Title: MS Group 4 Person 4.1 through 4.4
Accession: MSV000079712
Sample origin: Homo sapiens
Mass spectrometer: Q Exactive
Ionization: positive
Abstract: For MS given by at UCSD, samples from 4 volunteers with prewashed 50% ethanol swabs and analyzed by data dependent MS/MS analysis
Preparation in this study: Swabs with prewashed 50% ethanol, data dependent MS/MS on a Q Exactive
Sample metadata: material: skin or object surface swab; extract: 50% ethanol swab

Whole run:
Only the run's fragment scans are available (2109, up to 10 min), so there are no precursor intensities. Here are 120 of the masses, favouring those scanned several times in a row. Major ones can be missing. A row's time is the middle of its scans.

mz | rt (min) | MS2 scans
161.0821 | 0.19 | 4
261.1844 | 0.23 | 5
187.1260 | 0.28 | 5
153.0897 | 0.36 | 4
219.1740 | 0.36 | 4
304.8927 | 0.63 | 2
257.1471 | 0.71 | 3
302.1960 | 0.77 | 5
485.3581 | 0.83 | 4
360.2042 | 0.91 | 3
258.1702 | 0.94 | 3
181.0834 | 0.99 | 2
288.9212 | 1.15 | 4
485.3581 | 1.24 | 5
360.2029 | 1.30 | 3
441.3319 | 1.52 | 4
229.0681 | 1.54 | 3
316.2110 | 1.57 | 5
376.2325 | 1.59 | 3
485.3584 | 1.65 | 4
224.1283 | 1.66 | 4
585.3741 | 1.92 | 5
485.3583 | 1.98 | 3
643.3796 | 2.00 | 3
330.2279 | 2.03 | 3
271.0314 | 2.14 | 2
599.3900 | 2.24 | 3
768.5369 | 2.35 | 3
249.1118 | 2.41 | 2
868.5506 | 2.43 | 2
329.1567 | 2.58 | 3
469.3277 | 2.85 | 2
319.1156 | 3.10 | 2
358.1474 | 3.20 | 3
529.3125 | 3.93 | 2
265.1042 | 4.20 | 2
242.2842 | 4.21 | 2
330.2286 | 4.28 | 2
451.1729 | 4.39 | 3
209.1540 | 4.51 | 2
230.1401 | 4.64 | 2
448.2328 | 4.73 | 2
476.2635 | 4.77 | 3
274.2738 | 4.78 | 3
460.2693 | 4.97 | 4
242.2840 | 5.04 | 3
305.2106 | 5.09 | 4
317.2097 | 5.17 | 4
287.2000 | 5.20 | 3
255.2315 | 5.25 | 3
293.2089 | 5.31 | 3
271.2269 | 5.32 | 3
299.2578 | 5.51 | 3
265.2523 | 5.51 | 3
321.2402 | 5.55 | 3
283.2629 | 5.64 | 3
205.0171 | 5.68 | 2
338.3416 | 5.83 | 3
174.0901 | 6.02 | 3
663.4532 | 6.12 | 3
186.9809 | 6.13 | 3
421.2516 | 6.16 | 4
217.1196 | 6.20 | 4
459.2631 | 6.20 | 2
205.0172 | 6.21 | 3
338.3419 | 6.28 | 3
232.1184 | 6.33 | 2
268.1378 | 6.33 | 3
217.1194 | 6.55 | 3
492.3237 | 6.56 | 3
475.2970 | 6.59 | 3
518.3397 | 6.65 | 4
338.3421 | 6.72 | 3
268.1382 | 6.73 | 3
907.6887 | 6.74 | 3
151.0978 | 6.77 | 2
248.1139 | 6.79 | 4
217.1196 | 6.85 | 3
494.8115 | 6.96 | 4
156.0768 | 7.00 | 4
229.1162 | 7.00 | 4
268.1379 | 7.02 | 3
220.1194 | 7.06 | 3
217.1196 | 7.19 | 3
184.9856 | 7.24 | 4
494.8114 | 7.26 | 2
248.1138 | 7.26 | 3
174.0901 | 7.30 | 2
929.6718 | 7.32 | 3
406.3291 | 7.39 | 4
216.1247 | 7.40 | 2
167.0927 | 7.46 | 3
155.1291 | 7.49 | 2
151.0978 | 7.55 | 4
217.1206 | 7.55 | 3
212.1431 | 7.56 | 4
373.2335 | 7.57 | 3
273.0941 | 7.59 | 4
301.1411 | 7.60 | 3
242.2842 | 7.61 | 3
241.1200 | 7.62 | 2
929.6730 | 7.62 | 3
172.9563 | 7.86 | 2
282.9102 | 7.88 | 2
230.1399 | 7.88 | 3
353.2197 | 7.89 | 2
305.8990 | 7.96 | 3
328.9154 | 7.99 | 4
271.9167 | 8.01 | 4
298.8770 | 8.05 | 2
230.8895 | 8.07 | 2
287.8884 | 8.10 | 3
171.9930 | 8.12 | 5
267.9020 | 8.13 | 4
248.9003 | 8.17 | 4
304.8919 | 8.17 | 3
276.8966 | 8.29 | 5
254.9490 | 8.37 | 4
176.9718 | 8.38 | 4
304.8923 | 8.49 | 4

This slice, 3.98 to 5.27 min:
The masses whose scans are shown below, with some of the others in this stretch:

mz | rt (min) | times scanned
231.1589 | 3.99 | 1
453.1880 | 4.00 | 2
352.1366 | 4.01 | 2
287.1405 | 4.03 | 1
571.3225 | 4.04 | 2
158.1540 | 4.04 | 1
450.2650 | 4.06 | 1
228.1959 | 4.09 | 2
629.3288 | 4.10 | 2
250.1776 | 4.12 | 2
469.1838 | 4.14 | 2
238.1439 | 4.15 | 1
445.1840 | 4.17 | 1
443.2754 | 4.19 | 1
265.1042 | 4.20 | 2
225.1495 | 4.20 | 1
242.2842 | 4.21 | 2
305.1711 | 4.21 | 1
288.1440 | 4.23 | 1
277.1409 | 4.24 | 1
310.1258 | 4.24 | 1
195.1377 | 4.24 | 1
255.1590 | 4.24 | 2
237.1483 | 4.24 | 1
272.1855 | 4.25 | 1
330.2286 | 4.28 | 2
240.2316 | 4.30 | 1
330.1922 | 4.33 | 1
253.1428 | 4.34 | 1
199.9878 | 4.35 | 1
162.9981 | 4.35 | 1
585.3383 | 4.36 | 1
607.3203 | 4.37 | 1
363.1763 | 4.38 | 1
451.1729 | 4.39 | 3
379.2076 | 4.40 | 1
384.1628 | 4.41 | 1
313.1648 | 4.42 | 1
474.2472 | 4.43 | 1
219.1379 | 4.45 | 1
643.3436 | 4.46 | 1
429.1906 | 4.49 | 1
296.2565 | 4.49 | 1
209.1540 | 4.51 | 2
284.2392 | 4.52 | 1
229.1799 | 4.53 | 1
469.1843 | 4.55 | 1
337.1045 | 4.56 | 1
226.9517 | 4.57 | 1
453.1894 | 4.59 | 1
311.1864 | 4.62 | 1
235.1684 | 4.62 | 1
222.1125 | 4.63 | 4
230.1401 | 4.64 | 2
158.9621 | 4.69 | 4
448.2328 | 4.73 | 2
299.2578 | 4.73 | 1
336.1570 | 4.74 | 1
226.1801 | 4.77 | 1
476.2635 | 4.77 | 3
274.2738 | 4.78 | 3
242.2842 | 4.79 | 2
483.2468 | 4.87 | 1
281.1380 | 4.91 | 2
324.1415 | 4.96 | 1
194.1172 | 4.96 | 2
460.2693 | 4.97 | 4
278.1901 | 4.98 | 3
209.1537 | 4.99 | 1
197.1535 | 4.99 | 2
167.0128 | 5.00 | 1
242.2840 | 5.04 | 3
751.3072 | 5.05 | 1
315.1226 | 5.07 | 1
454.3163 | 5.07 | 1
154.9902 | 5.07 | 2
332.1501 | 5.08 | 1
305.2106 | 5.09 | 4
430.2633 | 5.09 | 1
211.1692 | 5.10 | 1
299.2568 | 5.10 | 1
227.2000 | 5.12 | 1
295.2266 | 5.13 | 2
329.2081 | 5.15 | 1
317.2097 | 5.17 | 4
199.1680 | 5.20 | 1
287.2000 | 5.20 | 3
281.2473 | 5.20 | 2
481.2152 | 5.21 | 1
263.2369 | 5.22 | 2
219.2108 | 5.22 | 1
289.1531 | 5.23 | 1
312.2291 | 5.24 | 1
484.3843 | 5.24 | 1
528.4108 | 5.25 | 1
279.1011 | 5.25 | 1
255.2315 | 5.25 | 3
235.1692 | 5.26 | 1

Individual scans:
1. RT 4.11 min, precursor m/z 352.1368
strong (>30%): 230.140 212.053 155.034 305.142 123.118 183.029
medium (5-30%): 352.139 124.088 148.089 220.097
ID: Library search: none. Tentative formulas, best first: C15H23NNaO7+ 0.30.

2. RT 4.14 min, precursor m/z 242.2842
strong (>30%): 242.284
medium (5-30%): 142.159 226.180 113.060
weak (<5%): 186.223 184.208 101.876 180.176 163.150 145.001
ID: C16H36N, seen as [M]+; assigned to Tetrabutylammonium, CCCC[N+](CCCC)(CCCC)CCCC.

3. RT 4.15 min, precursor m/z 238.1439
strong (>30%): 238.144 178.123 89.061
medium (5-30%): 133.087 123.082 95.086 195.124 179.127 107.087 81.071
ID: Best ion formula, uncertain: C13H20NO3+. The call may need more than this one scan. Estimated probability 0.62.
Peak formulas, by exact mass: m/z 81.071 C6H9+ | m/z 95.086 C7H11+ | m/z 107.087 C8H11+ | m/z 178.123 C11H16NO+ (loss of C2H4O2) | m/z 238.144 C13H20NO3+ (precursor)

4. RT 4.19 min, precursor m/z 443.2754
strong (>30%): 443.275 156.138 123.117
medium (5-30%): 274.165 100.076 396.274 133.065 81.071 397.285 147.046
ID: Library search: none. Tentative formulas, best first: C22H39N2O7+ 0.29. Low-mass fragments fit 123.117 C9H15+, 100.076 C5H10NO+.

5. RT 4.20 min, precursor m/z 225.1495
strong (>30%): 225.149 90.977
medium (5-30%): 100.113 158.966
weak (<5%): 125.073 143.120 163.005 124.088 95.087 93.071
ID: Best ion formula, uncertain: C13H21O3+. The call may need more than this one scan.

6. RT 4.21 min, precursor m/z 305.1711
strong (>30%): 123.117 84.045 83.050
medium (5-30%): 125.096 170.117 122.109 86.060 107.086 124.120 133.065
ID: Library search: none. Tentative formulas, best first: C13H25N2O6+ 0.27. Low-mass fragments fit 125.096 C8H13O+, 123.117 C9H15+, 107.086 C8H11+, 86.060 C4H8NO+, 84.045 C4H6NO+, 83.050 C5H7O+. Commonly read as 84.045 (glutamate or glutamine fragment), though other structures fit.

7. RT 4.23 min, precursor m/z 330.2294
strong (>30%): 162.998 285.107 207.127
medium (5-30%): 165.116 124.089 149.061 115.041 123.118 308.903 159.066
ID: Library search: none. No formula scored well. Low-mass fragments fit 123.118 C9H15+.

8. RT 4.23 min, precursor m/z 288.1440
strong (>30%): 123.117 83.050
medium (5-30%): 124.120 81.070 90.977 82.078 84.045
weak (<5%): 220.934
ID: Best ion formula, uncertain: C13H22NO6+. Estimated probability 0.51.
Peak formulas, by exact mass: m/z 81.070 C6H9+ | m/z 83.050 C5H7O+ | m/z 84.045 C4H6NO+ | m/z 123.117 C9H15+

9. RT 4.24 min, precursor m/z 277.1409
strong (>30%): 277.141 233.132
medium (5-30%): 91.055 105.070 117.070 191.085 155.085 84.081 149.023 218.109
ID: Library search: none. No formula scored well. Low-mass fragments fit 105.070 C8H9+, 91.055 C7H7+, 84.081 C5H10N+. Commonly read as 91.055 (benzyl or tropylium), 84.081 (lysine or pipecolate immonium), though other structures fit.

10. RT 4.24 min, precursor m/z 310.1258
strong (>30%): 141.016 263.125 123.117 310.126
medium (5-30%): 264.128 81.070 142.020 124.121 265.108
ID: Best ion formula, uncertain: C13H21NNaO6+. Estimated probability 0.62.
Peak formulas, by exact mass: m/z 81.070 C6H9+ | m/z 123.117 C9H15+ | m/z 141.016 C4H6NaO4+ | m/z 310.126 C13H21NNaO6+ (precursor)

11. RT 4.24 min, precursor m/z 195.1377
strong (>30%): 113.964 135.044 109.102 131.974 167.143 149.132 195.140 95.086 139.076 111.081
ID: Best ion formula, uncertain: C12H19O2+. Estimated probability 0.59.
Peak formulas, by exact mass: m/z 95.086 C7H11+ | m/z 109.102 C8H13+ (loss of C4H6O2) | m/z 111.081 C7H11O+ (loss of C5H8O) | m/z 139.076 C8H11O2+ (loss of C4H8) | m/z 149.132 C11H17+ (loss of CH2O2) | m/z 167.143 C11H19O+ (loss of CO) | m/z 195.140 C12H19O2+ (precursor)

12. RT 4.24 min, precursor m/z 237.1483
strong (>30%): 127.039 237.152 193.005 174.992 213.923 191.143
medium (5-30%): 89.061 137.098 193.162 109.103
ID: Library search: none. No formula scored well. Neutral losses: CH2O2 to 191.143. Low-mass fragments fit 127.039 C6H7O3+.

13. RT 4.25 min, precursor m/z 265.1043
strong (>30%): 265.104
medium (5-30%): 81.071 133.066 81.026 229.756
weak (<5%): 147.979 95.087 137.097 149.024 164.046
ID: Best ion formula, uncertain: C12H18NaO5+. This scan alone may not settle the call.

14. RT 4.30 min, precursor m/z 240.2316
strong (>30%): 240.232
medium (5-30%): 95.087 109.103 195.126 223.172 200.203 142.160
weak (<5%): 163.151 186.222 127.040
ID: Composition C15H30NO+; not identified further. This scan alone may not settle the call.

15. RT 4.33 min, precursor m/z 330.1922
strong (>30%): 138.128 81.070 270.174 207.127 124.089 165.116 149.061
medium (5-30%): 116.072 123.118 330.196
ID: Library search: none. No formula scored well. Low-mass fragments fit 138.128 C9H16N+, 81.070 C6H9+.

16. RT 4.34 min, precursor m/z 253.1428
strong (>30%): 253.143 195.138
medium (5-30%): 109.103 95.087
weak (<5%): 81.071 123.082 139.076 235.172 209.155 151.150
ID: Composition C14H21O4+; not identified further. This scan alone may not settle the call. Estimated probability 0.93.
Peak formulas, by exact mass: m/z 81.071 C6H9+ | m/z 123.082 C8H11O+ | m/z 139.076 C8H11O2+ | m/z 195.138 C12H19O2+ (loss of C2H2O2) | m/z 209.155 C13H21O2+ (loss of CO2) | m/z 253.143 C14H21O4+ (precursor)

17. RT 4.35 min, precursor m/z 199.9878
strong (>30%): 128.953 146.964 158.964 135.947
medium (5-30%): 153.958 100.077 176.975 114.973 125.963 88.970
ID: Likely inorganic or metal-containing ion. Estimated probability 0.80.

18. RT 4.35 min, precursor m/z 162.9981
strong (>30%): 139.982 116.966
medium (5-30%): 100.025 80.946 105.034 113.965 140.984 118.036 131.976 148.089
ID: Likely inorganic or metal-containing ion. Estimated probability 0.80.

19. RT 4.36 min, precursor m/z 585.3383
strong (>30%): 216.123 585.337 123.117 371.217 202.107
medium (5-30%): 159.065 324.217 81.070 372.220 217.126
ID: Best ion formula, uncertain: C29H49N2O10+. Estimated probability 0.58.
Peak formulas, by exact mass: m/z 81.070 C6H9+ | m/z 123.117 C9H15+ | m/z 159.065 C7H11O4+ | m/z 202.107 C9H16NO4+ | m/z 216.123 C10H18NO4+ | m/z 324.217 C18H30NO4+ | m/z 371.217 C18H31N2O6+ | m/z 585.337 C29H49N2O10+ (precursor)

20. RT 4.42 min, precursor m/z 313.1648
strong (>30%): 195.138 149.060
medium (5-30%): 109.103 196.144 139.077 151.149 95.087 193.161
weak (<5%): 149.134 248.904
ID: Likely formula C16H24O6 ([M+H]+, ion C16H25O6+). Estimated probability 0.82.
Peak formulas, by exact mass: m/z 149.060 C9H9O2+ | m/z 195.138 C12H19O2+

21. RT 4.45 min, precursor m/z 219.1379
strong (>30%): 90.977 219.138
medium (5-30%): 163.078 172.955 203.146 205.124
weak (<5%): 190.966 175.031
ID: Best ion formula, uncertain: C14H19O2+. The call may need more than this one scan.

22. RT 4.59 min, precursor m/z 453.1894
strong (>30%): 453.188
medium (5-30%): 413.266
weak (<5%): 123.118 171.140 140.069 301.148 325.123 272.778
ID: Best ion formula, uncertain: C24H30NaO7+. This ion alone may not settle the call.

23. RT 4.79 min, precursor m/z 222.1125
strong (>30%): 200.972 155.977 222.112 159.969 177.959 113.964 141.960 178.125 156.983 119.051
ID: Best ion formula, uncertain: C12H16NO3+. The call may need more than this one scan. Some main peaks are unassigned, so the spectrum may be mixed.

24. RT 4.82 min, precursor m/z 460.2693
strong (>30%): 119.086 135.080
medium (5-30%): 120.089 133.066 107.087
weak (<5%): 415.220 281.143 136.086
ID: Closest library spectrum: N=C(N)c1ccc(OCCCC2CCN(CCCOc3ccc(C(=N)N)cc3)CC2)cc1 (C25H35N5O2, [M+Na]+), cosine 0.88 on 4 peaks; too weak to name it. No formula scored well. Low-mass fragments fit 119.086 C9H11+.

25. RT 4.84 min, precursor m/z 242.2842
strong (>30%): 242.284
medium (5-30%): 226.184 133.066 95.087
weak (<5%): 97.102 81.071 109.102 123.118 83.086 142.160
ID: Best ion formula, uncertain: C16H36N+. This scan alone may not settle the call.

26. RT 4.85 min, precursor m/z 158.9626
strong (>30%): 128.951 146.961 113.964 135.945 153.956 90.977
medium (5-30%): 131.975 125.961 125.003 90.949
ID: Likely salt cluster ion. Estimated probability 0.80.

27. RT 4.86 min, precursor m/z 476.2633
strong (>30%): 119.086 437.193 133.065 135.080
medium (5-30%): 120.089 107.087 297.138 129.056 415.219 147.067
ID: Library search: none. No formula scored well. Low-mass fragments fit 147.067 C7H7N4+, 119.086 C9H11+.

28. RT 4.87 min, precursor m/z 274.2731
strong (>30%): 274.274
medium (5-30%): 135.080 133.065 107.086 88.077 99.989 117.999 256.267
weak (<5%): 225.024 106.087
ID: Composition C16H36NO2+; not identified further. This scan alone may not settle the call.

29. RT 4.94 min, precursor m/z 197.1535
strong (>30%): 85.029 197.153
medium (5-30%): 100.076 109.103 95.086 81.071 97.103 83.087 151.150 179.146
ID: Composition C12H21O2+; not identified further. This scan alone may not settle the call.

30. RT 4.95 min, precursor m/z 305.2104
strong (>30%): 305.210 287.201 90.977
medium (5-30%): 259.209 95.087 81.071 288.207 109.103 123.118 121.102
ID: Composition C19H29O3+; not identified further.

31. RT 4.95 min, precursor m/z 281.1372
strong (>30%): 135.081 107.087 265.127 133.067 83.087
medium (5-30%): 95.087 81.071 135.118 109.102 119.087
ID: Best ion formula, uncertain: C15H21O5+. This scan alone may not settle the call.

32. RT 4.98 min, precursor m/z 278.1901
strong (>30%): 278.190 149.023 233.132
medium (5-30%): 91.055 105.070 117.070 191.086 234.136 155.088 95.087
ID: Composition C20H24N+; not identified further. Estimated probability 1.00. Class: Dibenzocycloheptenes.
Peak formulas, by exact mass: m/z 91.055 C7H7+ | m/z 105.070 C8H9+ | m/z 117.070 C9H9+ | m/z 191.086 C15H11+ (loss of C5H13N) | m/z 233.132 C18H17+ (loss of C2H7N) | m/z 278.190 C20H24N+ (precursor)

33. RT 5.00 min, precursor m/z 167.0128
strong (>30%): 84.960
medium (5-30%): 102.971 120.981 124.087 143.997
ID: Reads as calcium adduct ion (CaC5H7N2O2+). Estimated probability 0.89.

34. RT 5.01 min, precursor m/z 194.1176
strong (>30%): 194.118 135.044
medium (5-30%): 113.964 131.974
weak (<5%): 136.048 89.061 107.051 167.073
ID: Composition C11H16NO2+; not identified further. This scan alone may not settle the call. Estimated probability 0.98.
Peak formulas, by exact mass: m/z 135.044 C8H7O2+ (loss of C3H9N) | m/z 194.118 C11H16NO2+ (precursor)

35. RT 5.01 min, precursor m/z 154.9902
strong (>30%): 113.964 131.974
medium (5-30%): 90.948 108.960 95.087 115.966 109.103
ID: Reads as iron adduct ion (FeC4H7N2O+). Estimated probability 0.92.

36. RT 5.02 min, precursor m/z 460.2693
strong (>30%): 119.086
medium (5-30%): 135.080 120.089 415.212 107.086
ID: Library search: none. No formula scored well. Low-mass fragments fit 119.086 C9H11+, 107.086 C8H11+.

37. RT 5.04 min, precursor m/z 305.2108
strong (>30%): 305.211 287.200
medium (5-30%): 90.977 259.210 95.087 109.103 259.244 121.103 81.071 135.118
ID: Composition C19H29O3+; not identified further.

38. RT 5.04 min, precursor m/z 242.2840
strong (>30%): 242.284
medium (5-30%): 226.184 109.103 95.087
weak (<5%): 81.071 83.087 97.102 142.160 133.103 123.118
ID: Best ion formula, uncertain: C16H36N+.

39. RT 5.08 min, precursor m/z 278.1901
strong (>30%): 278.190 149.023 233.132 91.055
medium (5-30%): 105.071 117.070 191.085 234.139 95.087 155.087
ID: Composition C20H24N+; not identified further. This scan alone may not settle the call.

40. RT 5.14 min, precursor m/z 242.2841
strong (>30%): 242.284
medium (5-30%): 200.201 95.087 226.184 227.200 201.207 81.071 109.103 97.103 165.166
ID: Best ion formula, uncertain: C16H36N+. This scan alone may not settle the call.

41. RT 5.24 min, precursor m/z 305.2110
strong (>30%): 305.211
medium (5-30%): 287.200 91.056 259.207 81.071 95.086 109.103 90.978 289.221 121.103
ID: Composition C19H29O3+; not identified further.

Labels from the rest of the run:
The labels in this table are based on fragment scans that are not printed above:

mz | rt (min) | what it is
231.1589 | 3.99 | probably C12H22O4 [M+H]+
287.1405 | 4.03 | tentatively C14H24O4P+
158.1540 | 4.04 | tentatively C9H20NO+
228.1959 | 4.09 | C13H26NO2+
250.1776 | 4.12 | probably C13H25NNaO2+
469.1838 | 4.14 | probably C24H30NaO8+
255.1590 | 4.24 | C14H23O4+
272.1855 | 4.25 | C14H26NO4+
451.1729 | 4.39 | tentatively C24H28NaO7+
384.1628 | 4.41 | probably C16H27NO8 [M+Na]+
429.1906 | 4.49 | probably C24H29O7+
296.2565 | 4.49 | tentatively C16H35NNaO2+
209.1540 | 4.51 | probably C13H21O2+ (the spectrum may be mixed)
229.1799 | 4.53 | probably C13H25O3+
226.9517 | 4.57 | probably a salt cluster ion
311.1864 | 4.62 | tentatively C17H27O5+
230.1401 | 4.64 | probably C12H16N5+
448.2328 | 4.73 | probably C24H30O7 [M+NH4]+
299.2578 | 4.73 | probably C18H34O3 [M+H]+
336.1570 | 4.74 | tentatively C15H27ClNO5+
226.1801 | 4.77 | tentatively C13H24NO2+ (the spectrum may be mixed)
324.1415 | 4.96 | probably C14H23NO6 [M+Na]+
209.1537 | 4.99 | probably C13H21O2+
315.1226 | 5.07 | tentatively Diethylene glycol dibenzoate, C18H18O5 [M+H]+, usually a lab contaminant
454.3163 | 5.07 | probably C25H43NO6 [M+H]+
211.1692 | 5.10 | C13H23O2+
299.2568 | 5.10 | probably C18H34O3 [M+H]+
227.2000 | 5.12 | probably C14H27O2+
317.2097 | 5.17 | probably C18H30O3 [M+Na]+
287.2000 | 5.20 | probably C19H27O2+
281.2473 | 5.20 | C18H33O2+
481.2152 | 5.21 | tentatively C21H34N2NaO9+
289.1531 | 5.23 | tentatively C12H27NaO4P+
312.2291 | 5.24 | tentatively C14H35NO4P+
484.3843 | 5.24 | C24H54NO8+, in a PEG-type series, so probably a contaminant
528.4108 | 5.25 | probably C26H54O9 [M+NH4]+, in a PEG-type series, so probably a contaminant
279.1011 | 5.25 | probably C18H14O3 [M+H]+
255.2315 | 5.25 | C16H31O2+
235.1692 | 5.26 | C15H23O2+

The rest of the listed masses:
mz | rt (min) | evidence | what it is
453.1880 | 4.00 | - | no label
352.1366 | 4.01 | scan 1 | no label
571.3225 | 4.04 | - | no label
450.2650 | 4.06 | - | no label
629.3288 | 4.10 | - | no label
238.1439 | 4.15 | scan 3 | tentatively C13H20NO3+
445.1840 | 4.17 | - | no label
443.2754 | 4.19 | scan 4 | no label
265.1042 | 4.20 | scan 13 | tentatively C12H18NaO5+
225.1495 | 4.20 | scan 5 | tentatively C13H21O3+
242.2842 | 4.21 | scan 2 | likely Tetrabutylammonium, C16H36N [M]+, usually a lab contaminant
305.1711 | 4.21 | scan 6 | no label
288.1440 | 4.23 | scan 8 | tentatively C13H22NO6+
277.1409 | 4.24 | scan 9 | no label
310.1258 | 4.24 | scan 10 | tentatively C13H21NNaO6+
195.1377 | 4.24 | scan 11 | tentatively C12H19O2+
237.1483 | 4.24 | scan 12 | no label
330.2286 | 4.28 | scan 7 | no label
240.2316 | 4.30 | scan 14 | probably C15H30NO+
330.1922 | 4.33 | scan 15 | no label
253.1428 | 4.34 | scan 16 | probably C14H21O4+
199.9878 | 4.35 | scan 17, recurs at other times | probably an inorganic or metal-containing ion (perhaps background, or a peak's tail)
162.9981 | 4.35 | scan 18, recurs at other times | probably an inorganic or metal-containing ion (perhaps background, or a peak's tail)
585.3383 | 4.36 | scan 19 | tentatively C29H49N2O10+
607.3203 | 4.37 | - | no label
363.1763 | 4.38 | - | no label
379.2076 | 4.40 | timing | probably [M+NH4]+ of the molecule that gives 384.1628 (C16H27NO8)
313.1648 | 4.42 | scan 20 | probably C16H24O6 [M+H]+
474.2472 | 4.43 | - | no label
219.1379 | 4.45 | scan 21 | tentatively C14H19O2+
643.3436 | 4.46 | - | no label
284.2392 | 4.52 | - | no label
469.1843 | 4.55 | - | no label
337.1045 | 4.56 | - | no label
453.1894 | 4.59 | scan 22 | tentatively C24H30NaO7+
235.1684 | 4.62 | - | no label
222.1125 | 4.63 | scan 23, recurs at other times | tentatively C12H16NO3+ (the spectrum may be mixed) (perhaps background, or a peak's tail)
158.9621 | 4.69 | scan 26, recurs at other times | probably a salt cluster ion (perhaps background, or a peak's tail)
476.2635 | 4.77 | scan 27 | no label
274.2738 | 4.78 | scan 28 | probably C16H36NO2+
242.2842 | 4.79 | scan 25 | tentatively C16H36N+
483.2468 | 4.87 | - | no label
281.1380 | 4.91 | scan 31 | tentatively C15H21O5+
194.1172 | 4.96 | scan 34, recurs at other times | probably C11H16NO2+ (perhaps background, or a peak's tail)
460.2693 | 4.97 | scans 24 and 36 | no label
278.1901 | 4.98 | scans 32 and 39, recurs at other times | C20H24N+ (perhaps background, or a peak's tail)
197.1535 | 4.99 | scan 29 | probably C12H21O2+
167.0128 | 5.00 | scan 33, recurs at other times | probably a calcium adduct ion (perhaps background, or a peak's tail)
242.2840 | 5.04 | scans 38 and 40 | tentatively C16H36N+
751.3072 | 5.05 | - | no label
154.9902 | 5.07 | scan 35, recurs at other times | probably an iron adduct ion (perhaps background, or a peak's tail)
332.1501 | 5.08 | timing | probably [M+NH4]+ of the molecule that gives 315.1226 (tentatively Diethylene glycol dibenzoate), usually a lab contaminant
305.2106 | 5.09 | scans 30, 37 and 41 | probably C19H29O3+
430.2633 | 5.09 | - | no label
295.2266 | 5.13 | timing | probably [M+H]+ of the molecule that gives 317.2097 (C18H30O3)
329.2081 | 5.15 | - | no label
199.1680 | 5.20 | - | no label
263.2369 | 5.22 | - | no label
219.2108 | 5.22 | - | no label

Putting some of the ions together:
- At 4.41 min, 2 masses probably come from one molecule, C16H27NO8: 384.1628 [M+Na]+ and 379.2076 [M+NH4]+.
- At 5.07 min, 2 masses probably come from one molecule, tentatively Diethylene glycol dibenzoate (C18H18O5), usually a lab contaminant: 315.1226 [M+H]+ and 332.1501 [M+NH4]+.
- At 5.17 min, 2 masses probably come from one molecule, C18H30O3: 317.2097 [M+Na]+ and 295.2266 [M+H]+.